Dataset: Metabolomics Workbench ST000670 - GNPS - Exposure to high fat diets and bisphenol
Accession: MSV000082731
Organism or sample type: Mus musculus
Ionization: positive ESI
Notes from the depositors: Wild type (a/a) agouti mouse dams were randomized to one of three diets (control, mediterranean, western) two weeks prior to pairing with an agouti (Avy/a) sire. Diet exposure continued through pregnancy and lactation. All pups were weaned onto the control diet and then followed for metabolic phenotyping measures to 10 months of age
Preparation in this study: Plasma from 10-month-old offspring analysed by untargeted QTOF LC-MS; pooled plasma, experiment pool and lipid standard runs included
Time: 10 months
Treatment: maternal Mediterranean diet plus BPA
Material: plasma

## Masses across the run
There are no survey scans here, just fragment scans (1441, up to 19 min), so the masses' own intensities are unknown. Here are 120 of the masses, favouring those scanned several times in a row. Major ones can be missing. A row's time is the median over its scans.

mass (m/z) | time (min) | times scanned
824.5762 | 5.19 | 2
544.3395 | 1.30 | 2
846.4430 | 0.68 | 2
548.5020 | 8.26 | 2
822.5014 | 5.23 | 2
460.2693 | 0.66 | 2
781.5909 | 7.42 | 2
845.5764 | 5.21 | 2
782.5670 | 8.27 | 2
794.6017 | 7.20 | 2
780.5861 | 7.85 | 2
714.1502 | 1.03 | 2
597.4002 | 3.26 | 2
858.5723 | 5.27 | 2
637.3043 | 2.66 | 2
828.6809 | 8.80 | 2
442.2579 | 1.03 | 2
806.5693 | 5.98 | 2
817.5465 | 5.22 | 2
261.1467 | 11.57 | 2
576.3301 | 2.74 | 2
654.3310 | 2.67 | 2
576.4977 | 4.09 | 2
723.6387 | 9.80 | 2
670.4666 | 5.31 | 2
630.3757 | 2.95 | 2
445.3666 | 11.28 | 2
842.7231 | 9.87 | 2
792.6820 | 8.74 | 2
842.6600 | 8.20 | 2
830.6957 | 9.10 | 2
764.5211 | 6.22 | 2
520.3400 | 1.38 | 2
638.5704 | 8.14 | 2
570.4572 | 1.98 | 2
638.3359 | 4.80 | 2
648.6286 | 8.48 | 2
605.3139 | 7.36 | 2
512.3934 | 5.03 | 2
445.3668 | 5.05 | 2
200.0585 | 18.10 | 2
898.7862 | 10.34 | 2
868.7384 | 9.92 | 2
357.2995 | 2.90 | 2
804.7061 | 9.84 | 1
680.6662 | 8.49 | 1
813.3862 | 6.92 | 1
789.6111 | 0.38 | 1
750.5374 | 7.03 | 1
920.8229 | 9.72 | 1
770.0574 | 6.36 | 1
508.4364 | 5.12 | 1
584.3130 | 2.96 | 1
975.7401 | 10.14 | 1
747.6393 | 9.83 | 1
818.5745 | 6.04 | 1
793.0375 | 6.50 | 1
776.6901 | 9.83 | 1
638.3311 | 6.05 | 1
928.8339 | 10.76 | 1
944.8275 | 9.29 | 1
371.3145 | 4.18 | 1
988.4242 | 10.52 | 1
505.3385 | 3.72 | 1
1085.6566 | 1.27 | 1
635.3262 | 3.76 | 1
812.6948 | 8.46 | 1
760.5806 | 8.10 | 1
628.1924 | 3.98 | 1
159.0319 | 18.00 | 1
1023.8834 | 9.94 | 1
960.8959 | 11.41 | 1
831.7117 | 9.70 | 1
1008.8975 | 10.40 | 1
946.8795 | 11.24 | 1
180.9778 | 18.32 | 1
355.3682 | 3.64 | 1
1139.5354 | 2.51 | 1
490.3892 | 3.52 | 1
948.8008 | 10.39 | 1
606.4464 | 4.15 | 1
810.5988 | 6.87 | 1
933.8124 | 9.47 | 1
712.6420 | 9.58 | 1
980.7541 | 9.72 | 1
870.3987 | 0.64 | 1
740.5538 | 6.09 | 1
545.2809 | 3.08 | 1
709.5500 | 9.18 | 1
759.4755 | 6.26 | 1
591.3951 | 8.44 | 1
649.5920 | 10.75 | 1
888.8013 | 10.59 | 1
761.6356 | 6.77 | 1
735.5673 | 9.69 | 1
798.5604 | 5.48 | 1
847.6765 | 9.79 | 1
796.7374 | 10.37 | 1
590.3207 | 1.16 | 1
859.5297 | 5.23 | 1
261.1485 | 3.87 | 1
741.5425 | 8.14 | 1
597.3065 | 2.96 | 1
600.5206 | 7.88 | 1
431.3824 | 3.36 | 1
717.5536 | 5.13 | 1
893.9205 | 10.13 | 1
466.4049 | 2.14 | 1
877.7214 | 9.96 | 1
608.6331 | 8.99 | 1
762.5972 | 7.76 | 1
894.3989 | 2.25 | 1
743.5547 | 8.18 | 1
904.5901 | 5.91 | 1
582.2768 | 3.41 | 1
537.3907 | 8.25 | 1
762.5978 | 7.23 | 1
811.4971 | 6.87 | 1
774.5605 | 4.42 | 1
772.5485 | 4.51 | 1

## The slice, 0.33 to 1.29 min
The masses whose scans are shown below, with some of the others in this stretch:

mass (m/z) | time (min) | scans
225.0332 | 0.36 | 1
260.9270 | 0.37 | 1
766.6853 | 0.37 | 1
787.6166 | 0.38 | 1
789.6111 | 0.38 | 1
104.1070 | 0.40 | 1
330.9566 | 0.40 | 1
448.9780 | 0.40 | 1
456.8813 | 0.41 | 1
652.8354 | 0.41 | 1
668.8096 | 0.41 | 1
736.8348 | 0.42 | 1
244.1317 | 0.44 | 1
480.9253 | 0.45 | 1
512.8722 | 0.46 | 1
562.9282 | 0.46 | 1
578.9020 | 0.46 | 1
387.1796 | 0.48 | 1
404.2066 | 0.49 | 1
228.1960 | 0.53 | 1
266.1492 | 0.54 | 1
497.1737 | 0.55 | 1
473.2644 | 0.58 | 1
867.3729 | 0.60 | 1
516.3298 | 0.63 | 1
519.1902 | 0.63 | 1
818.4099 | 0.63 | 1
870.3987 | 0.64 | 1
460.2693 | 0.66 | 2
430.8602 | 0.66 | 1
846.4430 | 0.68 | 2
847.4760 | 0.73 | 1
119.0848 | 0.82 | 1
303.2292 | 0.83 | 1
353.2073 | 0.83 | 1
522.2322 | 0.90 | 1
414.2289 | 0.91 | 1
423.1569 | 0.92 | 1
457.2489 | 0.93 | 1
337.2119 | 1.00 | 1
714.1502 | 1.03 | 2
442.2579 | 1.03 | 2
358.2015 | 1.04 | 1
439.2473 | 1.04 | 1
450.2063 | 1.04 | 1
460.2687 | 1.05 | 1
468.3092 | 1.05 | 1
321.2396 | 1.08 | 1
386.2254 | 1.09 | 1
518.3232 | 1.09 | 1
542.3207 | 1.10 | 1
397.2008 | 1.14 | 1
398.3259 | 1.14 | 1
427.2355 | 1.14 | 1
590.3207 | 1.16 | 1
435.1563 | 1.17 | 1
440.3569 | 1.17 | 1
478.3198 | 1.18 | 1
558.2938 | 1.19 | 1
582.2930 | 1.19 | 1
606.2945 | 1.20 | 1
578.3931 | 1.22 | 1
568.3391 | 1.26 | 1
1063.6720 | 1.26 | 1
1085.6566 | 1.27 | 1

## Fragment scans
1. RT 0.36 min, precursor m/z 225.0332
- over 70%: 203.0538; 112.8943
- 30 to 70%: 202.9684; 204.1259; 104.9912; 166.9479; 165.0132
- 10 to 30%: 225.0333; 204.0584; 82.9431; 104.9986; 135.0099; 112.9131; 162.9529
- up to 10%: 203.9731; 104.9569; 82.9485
Reads as inorganic or metal-containing ion. This scan alone may not settle the call. (p = 0.76)

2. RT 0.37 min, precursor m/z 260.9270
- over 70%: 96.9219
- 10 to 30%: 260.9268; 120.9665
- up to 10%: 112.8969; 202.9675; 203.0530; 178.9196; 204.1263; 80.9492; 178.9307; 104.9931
Reads as inorganic or metal-containing ion. (p = 0.80)

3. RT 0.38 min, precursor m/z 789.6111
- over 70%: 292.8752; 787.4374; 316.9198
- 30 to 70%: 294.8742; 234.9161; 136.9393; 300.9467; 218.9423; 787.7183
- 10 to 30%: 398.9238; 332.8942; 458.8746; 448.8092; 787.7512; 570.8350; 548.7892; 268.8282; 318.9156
Tentative composition C43H86N2O8P+. Much of the strong signal is not assigned to this ion.

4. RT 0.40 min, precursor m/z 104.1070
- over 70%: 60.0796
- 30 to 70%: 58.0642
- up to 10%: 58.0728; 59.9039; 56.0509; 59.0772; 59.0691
Neutral losses: C2H6O to 58.0642. Small ions: 58.0642 C3H8N+.

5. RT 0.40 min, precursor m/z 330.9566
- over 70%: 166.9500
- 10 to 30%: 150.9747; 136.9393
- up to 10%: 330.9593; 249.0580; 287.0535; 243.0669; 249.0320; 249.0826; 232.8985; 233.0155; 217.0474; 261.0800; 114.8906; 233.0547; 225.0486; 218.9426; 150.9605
Reads as inorganic or metal-containing ion. (p = 0.80)

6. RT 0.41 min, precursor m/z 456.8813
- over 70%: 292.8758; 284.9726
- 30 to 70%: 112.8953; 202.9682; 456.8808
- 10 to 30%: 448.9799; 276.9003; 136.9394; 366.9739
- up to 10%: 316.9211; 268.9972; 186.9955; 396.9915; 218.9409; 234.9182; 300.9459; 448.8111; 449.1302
Reads as inorganic or metal-containing ion. (p = 0.80)

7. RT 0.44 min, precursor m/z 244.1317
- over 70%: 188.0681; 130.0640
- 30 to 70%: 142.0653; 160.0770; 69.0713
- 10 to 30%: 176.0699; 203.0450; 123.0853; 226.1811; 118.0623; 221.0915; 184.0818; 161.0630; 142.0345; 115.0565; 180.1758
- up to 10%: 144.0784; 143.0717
Tentative composition C15H18NO2+. This scan alone may not settle the call.

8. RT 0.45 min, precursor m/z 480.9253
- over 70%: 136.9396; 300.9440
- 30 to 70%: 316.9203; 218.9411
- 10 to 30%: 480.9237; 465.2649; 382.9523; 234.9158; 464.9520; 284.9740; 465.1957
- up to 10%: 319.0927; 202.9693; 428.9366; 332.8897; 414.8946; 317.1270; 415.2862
Reads as inorganic or metal-containing ion. (p = 0.80)

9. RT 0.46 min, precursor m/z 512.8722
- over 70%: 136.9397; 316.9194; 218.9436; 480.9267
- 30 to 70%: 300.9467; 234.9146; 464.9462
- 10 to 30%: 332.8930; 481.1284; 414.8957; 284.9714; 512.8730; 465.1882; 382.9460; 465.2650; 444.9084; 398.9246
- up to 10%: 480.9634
Reads as inorganic or metal-containing ion. (p = 0.80)

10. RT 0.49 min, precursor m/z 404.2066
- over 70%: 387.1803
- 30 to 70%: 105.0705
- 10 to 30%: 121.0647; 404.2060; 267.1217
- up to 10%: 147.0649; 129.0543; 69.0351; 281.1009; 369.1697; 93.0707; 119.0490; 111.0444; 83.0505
Likely formula C22H26O6 ([M+NH4]+, ion C22H30NO6+). (p = 0.99).
Peak assignments: 404.2060 = C22H30NO6+ (precursor); 387.1803 = C22H27O6+ loss of NH3; 267.1217 = C14H19O5+; 147.0649 = C6H11O4+; 129.0543 = C6H9O3+; 121.0647 = C8H9O+; 105.0705 = C8H9+
Possible structures for C22H26O6 [M+NH4]+ (probability): Cc1ccc(C2OC3COC(c4ccc(C)cc4)OC3C(C(O)CO)O2)cc1, p=0.47; Cc1cccc(C2OC3COC(c4cccc(C)c4)OC3C(C(O)CO)O2)c1, p=0.06; Cc1ccccc1C1OC2COC(c3ccccc3C)OC2C(C(O)CO)O1, p=0.05; Cc1ccc(C2OCC(C3OC(c4ccc(C)cc4)OC3C(O)CO)O2)cc1, p=0.04; something else, p=0.38

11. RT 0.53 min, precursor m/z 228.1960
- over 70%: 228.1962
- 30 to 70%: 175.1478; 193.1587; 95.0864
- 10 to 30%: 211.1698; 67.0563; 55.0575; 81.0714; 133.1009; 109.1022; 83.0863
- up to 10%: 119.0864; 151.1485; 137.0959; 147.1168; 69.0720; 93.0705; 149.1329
Ion formula C13H26NO2+; adduct and structure open. (p = 1.00). Likely class: Fatty Acyls.
Peak assignments: 228.1962 = C13H26NO2+ (precursor); 211.1698 = C13H23O2+ loss of NH3; 193.1587 = C13H21O+ loss of H2O + NH3; 175.1478 = C13H19+ loss of 2 H2O + NH3; 151.1485 = C11H19+ loss of C2H7NO2; 149.1329 = C11H17+; 147.1168 = C11H15+; 133.1009 = C10H13+; 119.0864 = C9H11+; 109.1022 = C8H13+; 95.0864 = C7H11+; 93.0705 = C7H9+; 83.0863 = C6H11+

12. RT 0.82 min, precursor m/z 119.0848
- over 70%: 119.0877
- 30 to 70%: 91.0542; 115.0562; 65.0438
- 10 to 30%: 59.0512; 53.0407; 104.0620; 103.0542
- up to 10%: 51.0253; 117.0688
Neutral losses: C2H4 to 91.0542. Small ions: 103.0542 C8H7+, 91.0542 C7H7+. Commonly read as 91.0542 (benzyl or tropylium), though other structures fit.

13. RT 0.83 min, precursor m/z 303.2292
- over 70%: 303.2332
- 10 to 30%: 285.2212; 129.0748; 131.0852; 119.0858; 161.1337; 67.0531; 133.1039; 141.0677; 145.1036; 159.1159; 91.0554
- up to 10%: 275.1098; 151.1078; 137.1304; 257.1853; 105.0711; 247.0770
Small ions: 151.1078 C5H15N2O3+.

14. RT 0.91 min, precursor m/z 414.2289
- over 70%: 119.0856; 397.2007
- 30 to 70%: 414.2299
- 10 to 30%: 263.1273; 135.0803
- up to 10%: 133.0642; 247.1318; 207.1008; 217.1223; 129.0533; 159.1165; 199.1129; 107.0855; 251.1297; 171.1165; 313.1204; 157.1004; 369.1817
Ion formula C24H32NO5+; adduct and structure open. (p = 0.99).
Peak assignments: 414.2299 = C24H32NO5+ (precursor); 397.2007 = C24H29O5+ loss of NH3; 263.1273 = C15H19O4+; 247.1318 = C15H19O3+; 217.1223 = C14H17O2+; 207.1008 = C12H15O3+; 135.0803 = C9H11O+; 133.0642 = C9H9O+; 119.0856 = C9H11+

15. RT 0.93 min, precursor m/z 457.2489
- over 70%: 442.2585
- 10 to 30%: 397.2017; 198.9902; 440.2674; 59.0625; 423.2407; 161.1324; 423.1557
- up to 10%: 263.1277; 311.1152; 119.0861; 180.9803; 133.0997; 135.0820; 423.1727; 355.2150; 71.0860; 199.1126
Small ions: 161.1324 C12H17+, 119.0861 C9H11+.

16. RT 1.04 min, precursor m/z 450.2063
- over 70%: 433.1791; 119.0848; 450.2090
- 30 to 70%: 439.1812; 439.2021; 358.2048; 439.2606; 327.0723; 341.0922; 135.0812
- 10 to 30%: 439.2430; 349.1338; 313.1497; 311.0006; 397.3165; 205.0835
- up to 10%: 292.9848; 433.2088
Neutral losses: NH3 to 433.1791. Small ions: 135.0812 C9H11O+.

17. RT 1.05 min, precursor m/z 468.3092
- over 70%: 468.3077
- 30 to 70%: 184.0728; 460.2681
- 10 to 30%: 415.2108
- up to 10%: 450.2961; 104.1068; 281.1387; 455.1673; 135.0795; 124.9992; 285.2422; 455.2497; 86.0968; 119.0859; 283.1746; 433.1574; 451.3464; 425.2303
Lipid: LPC 14:0 (C22H46NO7P, [M+H]+). The spectrum gives chain length, not branching or attachment site.
Peak assignments: 468.3077 = C22H47NO7P+ (precursor); 450.2961 = C22H45NO6P+ loss of H2O; 285.2422 = C17H33O3+; 184.0728 = C5H15NO4P+; 124.9992 = C2H6O4P+; 104.1068 = C5H14NO+

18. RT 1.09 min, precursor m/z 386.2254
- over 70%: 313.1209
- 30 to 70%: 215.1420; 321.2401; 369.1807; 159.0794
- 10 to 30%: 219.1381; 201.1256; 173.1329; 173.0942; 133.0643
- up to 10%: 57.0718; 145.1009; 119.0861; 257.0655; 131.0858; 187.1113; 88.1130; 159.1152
Small ions: 173.1329 C13H17+, 145.1009 C11H13+, 131.0858 C10H11+, 119.0861 C9H11+.

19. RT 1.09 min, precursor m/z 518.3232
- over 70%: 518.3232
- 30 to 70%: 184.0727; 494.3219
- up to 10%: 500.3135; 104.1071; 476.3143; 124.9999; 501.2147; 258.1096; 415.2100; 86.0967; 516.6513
LPC 18:3, C26H48NO7P, [M+H]+; lysophosphatidylcholine by its class-specific fragments. Double-bond position and branching are not determined.
Peak assignments: 518.3232 = C26H49NO7P+ (precursor); 500.3135 = C26H47NO6P+ loss of H2O; 476.3143 = C24H47NO6P+ loss of C2H2O; 184.0727 = C5H15NO4P+; 104.1071 = C5H14NO+

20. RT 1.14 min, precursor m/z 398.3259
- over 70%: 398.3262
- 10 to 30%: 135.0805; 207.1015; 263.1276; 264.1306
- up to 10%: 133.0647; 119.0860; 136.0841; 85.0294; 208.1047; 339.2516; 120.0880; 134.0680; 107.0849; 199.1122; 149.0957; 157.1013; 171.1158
acylcarnitine; CAR 16:1; C23H43NO4; [M+H]+.
Peak assignments: 398.3262 = C23H44NO4+ (precursor); 339.2516 = C20H35O4+ loss of C3H9N; 207.1015 = C12H15O3+; 199.1122 = C14H15O+; 171.1158 = C13H15+; 157.1013 = C12H13+; 149.0957 = C10H13O+; 135.0805 = C9H11O+; 133.0647 = C9H9O+; 119.0860 = C9H11+; 107.0849 = C8H11+; 85.0294 = C4H5O2+

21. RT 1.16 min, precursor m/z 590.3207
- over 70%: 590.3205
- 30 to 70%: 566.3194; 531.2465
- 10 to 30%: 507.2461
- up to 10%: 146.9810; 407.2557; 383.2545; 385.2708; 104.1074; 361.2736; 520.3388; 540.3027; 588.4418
Tentative composition C30H50NNaO7P+. (p = 0.84). Likely class: Glycerophospholipids.
Peak assignments: 590.3205 = C30H50NNaO7P+ (precursor); 531.2465 = C27H41NaO7P+ loss of C3H9N; 507.2461 = C25H41NaO7P+ loss of C5H9N; 146.9810 = C2H5NaO4P+; 104.1074 = C5H14NO+

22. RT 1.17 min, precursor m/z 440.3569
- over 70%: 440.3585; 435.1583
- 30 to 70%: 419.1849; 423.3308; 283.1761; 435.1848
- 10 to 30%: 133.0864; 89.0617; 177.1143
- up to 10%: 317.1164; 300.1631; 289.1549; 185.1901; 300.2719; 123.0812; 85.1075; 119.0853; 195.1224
Tentative composition C22H50NO7+. This scan alone may not settle the call.

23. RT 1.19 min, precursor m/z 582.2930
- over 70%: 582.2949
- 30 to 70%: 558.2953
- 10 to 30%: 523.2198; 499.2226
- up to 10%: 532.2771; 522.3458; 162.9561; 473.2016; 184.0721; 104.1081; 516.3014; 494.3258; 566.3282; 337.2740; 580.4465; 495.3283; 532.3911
Candidate ion formulas, none certain: C24H51NNaO9P2+, score 0.12. Neutral losses: C3H9N to 523.2198.

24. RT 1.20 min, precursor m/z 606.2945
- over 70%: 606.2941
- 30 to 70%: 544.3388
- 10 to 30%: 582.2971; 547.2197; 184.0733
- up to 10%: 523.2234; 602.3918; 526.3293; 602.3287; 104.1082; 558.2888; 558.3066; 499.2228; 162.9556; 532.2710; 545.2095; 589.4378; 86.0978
Ion formula C30H50KNO7P+; adduct and structure open. Another ion of the same compound would help confirm this.

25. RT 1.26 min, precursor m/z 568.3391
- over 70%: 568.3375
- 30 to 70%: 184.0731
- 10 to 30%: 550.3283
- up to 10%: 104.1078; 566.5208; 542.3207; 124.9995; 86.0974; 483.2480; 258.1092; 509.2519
[M+H]+ of LPC 22:6, C30H50NO7P (rule-based lipid annotation).
Peak assignments: 568.3375 = C30H51NO7P+ (precursor); 550.3283 = C30H49NO6P+ loss of H2O; 184.0731 = C5H15NO4P+; 124.9995 = C2H6O4P+; 104.1078 = C5H14NO+

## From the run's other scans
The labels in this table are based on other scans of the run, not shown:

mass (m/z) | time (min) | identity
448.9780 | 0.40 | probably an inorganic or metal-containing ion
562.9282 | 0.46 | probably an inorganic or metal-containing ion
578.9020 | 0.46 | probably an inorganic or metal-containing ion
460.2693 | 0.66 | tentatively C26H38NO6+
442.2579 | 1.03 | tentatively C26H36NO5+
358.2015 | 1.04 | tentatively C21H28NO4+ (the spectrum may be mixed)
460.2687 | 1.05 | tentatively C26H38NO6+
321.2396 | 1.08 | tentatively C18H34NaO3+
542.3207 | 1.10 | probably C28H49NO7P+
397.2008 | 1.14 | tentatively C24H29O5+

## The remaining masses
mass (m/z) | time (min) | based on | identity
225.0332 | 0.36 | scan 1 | probably an inorganic or metal-containing ion
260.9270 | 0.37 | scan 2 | probably an inorganic or metal-containing ion
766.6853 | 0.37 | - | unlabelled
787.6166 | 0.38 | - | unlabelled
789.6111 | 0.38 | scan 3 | tentatively C43H86N2O8P+ (the spectrum may be mixed)
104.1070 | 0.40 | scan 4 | unlabelled
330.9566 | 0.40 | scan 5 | probably an inorganic or metal-containing ion
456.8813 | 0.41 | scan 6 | probably an inorganic or metal-containing ion
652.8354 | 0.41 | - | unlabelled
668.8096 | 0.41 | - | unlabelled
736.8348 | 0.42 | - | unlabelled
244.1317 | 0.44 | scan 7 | tentatively C15H18NO2+
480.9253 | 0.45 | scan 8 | probably an inorganic or metal-containing ion
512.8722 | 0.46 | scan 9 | probably an inorganic or metal-containing ion
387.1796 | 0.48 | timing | probably [M+H]+ of the molecule that gives 404.2066 (C22H26O6)
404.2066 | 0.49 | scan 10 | probably C22H26O6 [M+NH4]+
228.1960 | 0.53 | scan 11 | C13H26NO2+
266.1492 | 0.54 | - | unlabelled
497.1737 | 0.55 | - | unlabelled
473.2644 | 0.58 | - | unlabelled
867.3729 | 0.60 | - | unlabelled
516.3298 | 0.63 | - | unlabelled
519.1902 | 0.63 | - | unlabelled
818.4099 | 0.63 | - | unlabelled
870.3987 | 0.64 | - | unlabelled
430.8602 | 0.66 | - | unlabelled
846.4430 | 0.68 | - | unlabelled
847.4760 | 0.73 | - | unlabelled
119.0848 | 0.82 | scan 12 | unlabelled
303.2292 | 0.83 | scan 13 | unlabelled
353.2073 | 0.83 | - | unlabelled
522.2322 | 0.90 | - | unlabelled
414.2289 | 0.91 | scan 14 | C24H32NO5+
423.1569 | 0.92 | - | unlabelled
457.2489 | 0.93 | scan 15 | unlabelled
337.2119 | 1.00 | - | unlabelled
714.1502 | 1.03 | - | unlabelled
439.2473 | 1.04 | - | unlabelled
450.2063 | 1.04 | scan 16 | unlabelled
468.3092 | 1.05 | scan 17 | LPC 14:0, C22H46NO7P [M+H]+
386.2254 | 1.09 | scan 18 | unlabelled
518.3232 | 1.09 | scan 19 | LPC 18:3, C26H48NO7P [M+H]+
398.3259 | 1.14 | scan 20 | CAR 16:1, C23H43NO4 [M+H]+
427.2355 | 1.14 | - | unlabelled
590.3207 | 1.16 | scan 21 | tentatively C30H50NNaO7P+
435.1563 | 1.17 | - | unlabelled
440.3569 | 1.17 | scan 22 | tentatively C22H50NO7+
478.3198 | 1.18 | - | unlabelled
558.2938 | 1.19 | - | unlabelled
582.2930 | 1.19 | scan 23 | unlabelled
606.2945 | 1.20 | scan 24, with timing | probably [M+K]+ of the molecule that gives 568.3391 (LPC 22:6)
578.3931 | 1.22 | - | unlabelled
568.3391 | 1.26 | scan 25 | LPC 22:6, C30H50NO7P [M+H]+
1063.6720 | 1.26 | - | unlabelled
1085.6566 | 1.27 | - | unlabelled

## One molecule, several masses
- At 0.49 min, 2 masses probably come from one molecule, C22H26O6: 404.2066 [M+NH4]+ and 387.1796 [M+H]+.
- At 1.26 min, 2 masses probably come from one molecule, LPC 22:6 (C30H50NO7P): 568.3391 [M+H]+ and 606.2945 [M+K]+.